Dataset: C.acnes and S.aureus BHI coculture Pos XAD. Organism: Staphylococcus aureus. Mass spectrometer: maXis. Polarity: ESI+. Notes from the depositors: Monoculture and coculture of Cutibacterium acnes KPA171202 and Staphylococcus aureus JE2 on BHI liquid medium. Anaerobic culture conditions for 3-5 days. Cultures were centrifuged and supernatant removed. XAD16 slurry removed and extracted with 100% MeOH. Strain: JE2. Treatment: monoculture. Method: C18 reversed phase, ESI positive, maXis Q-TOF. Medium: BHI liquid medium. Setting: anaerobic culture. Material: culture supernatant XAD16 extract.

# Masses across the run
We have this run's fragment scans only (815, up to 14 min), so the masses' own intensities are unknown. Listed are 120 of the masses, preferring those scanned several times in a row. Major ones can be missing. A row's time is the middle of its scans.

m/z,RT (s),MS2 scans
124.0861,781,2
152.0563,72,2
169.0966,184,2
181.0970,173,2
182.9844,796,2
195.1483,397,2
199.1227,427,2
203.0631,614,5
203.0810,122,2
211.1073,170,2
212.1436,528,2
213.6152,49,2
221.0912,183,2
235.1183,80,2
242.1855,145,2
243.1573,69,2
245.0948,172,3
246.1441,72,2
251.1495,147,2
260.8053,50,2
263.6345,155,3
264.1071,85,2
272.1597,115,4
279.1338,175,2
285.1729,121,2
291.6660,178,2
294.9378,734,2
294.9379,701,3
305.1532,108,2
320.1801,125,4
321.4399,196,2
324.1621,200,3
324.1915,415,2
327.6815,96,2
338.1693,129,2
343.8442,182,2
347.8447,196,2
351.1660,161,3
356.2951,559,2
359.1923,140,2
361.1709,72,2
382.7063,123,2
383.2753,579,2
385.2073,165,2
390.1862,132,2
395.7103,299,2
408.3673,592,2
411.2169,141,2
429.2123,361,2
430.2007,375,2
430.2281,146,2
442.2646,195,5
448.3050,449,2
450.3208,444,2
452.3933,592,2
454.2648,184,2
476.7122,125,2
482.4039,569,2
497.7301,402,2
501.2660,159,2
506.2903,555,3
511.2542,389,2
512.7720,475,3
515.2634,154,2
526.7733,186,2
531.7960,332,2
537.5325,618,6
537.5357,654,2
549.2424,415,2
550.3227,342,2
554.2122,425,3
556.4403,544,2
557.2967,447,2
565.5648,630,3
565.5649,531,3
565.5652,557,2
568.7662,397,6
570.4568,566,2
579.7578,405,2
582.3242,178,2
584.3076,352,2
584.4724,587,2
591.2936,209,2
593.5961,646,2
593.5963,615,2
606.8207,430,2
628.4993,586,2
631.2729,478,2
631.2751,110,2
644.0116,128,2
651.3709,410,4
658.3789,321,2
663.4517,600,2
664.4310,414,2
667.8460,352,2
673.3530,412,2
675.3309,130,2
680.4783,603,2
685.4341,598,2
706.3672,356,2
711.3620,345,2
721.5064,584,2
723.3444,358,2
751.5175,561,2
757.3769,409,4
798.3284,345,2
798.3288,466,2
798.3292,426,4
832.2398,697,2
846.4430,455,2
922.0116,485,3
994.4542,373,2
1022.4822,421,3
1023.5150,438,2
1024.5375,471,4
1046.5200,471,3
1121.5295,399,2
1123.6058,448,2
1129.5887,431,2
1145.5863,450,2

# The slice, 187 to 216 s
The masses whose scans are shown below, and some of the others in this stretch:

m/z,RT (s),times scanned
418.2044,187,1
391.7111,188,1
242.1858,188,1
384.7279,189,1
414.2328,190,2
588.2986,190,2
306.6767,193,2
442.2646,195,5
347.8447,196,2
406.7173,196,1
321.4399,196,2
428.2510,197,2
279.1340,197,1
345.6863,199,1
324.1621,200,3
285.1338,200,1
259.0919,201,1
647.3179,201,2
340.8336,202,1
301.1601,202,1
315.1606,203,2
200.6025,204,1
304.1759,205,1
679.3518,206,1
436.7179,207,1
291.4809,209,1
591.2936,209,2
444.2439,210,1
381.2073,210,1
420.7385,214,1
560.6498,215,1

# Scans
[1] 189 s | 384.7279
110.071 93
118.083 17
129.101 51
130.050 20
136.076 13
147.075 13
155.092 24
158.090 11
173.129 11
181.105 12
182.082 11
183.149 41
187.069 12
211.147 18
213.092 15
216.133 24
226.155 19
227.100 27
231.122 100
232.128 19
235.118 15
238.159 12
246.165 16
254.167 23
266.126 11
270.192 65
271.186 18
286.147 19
Small ions: 147.075 C5H11N2O3+, 136.076 C8H10NO+, 130.050 C5H8NO3+.

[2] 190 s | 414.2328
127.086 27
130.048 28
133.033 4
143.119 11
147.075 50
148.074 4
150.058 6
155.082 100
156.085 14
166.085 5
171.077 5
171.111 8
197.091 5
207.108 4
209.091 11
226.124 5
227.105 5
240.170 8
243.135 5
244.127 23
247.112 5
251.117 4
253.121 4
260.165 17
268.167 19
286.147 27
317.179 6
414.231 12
Fragments: 244.127 C10H18N3O4+, 155.082 C7H11N2O2+, 147.075 C5H11N2O3+, 127.086 C6H11N2O+. Tentatively CC(C)CC(NC(=O)CNC(=O)C1CCCN1)C(=O)NC(CCC(N)=O)C(=O)O or a related isomer (C18H31N5O6, [M+H]+). Likely class: Polypeptides.
Chance of each structure for C18H31N5O6 [M+H]+: CC(C)CC(NC(=O)CNC(=O)C1CCCN1)C(=O)NC(CCC(N)=O)C(=O)O, p=0.19 | CCC(C)C(NC(=O)CNC(=O)C1CCCN1)C(=O)NC(CCC(N)=O)C(=O)O (in silico), p=0.05 | something else, p=0.76

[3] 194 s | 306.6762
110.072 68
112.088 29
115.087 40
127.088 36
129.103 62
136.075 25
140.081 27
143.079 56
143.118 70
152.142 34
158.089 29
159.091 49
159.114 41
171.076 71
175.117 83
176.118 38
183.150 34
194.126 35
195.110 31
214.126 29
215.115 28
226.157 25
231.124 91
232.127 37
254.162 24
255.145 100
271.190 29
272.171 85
Unassigned.

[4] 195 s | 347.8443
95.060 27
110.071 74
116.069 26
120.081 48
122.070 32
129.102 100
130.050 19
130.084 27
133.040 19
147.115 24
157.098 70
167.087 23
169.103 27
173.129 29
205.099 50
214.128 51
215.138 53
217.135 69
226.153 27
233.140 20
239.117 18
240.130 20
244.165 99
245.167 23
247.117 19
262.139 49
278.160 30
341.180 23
Small ions: 129.102 C6H13N2O+, 122.070 C6H8N3+, 120.081 C8H10N+, 116.069 C5H10NO2+, 95.060 C5H7N2+. Often a marker: 120.081 (phenylalanine immonium); isomers are possible.

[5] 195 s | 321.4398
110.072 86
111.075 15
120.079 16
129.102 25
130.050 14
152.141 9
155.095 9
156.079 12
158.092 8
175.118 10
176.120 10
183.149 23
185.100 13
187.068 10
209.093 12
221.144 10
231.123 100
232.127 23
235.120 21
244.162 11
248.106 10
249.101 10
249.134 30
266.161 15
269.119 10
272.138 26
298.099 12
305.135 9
No annotation.

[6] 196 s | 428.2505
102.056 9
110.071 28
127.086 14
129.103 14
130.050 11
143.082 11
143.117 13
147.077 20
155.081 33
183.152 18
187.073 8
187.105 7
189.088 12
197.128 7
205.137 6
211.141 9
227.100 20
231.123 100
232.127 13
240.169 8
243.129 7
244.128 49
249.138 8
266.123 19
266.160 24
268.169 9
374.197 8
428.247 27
Small ions: 130.050 C5H8NO3+, 129.103 C6H13N2O+.

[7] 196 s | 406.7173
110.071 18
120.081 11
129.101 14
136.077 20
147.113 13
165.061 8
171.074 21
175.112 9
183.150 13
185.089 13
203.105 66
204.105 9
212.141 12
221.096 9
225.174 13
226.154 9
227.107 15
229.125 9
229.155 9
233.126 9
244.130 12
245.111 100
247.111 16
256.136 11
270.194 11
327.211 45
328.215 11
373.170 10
Small ions: 120.081 C8H10N+, 110.071 C5H8N3+. Often a marker: 110.071 (histidine immonium); isomers are possible.

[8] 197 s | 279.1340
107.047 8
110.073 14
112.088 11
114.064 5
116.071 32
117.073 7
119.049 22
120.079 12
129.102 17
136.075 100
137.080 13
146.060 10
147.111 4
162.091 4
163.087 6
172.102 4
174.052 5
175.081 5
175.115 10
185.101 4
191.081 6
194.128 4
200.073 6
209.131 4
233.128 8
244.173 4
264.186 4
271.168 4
Fragment formulas: 136.075 C8H10NO+, 119.049 C8H7O+, 116.071 C5H10NO2+. Ion C14H19N2O4+, likely [M+H]+ of C14H18N2O4; structure open.

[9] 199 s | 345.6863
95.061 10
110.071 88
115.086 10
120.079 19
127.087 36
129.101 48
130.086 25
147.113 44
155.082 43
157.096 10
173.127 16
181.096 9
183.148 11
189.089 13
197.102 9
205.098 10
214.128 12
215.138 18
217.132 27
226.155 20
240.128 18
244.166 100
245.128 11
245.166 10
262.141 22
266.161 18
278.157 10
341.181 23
Small ions: 130.086 C6H12NO2+, 127.087 C6H11N2O+, 115.086 C5H11N2O+, 95.061 C5H7N2+.

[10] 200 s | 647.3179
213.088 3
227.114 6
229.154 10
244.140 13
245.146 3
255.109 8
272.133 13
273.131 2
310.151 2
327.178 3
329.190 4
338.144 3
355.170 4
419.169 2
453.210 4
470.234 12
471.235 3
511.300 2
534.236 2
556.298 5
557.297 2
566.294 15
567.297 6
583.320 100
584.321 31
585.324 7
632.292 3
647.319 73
Assigned product ions: 244.140 C9H18N5O3+, 229.154 C11H21N2O3+. Tentative composition C26H47N8O9S+.

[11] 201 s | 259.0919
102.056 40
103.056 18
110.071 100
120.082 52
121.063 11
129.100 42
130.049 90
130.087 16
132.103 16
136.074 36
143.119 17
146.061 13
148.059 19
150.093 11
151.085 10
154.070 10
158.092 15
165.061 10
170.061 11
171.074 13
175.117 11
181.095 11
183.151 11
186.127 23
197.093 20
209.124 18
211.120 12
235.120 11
Mass differences fit C5H7NO3 to 130.049. Composition C10H15N2O6+; not identified further. This scan alone may not settle the call.

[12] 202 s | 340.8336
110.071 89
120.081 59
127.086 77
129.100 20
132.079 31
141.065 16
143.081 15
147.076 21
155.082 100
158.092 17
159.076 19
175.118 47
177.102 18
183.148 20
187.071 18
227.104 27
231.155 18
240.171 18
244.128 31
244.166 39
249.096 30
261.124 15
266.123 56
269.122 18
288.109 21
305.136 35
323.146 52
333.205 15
Small ions: 120.081 C8H10N+. Often a marker: 120.081 (phenylalanine immonium); isomers are possible.

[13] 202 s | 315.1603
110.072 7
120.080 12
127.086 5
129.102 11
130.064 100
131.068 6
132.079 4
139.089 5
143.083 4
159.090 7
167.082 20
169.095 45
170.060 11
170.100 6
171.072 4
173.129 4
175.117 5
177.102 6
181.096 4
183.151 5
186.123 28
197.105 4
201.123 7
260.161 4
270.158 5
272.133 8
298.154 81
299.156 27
Small ions: 159.090 C10H11N2+, 130.064 C9H8N+, 120.080 C8H10N+. Often a marker: 130.064 (indole methylene); isomers are possible.

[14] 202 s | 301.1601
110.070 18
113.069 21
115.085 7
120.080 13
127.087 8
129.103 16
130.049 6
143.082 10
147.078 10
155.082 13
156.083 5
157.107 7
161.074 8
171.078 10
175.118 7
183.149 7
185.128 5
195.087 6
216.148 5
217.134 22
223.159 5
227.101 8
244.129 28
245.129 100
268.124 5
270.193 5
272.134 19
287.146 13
Small ions: 157.107 C6H13N4O+, 127.087 C6H11N2O+, 110.070 C5H8N3+. Often a marker: 110.070 (histidine immonium); isomers are possible.

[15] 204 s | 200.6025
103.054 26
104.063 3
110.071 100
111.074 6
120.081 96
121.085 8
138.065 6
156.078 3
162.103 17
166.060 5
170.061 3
No annotation.

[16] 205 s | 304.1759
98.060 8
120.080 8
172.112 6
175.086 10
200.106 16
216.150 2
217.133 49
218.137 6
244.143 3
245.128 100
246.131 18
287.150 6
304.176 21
Peaks explained: 245.128 C14H17N2O2+, 217.133 C13H17N2O+. [M+H]+ of C15H21N5O2; probably N=C(N)NCCCC1NC(=O)C(Cc2ccccc2)NC1=O or a near isomer.

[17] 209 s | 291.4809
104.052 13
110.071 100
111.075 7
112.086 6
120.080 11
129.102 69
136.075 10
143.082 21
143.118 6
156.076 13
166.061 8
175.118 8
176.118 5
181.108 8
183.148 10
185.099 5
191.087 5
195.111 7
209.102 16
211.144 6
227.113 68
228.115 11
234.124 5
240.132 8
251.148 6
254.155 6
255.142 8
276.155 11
No confident match or formula.

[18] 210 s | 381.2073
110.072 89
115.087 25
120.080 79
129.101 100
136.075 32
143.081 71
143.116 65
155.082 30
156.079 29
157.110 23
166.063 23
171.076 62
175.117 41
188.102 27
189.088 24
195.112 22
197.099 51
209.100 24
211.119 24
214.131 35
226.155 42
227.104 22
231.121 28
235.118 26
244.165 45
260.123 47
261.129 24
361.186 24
Small ions: 143.081 C6H11N2O2+, 120.080 C8H10N+, 115.087 C5H11N2O+. Often a marker: 120.080 (phenylalanine immonium); isomers are possible.

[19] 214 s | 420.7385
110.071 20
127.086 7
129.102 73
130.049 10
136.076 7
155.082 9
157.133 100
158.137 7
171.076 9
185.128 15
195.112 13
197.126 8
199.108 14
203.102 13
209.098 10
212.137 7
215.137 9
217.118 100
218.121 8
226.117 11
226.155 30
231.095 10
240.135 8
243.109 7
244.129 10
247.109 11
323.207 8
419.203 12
Small ions: 136.076 C8H10NO+, 130.049 C5H8NO3+.

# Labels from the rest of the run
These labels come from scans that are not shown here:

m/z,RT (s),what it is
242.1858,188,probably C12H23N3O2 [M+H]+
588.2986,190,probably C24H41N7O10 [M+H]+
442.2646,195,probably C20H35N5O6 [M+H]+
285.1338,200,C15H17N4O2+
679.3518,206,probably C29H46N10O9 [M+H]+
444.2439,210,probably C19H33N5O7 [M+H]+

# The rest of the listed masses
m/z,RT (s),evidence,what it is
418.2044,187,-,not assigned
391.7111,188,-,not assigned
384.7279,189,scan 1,not assigned
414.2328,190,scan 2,"tentatively CC(C)CC(NC(=O)CNC(=O)C1CCCN1)C(=O)NC(CCC(N)=O)C(=O)O or an isomer, C18H31N5O6 [M+H]+"
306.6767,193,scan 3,not assigned
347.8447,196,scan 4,not assigned
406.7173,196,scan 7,not assigned
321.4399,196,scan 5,not assigned
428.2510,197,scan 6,not assigned
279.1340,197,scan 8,probably C14H18N2O4 [M+H]+
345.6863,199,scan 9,not assigned
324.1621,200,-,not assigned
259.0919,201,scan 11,probably C10H15N2O6+
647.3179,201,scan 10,tentatively C26H47N8O9S+
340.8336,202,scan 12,not assigned
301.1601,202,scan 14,not assigned
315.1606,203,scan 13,not assigned
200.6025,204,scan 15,not assigned
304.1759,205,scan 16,"likely N=C(N)NCCCC1NC(=O)C(Cc2ccccc2)NC1=O or an isomer, C15H21N5O2 [M+H]+"
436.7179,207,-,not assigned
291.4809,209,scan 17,not assigned
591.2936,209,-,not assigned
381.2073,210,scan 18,not assigned
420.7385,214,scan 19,not assigned
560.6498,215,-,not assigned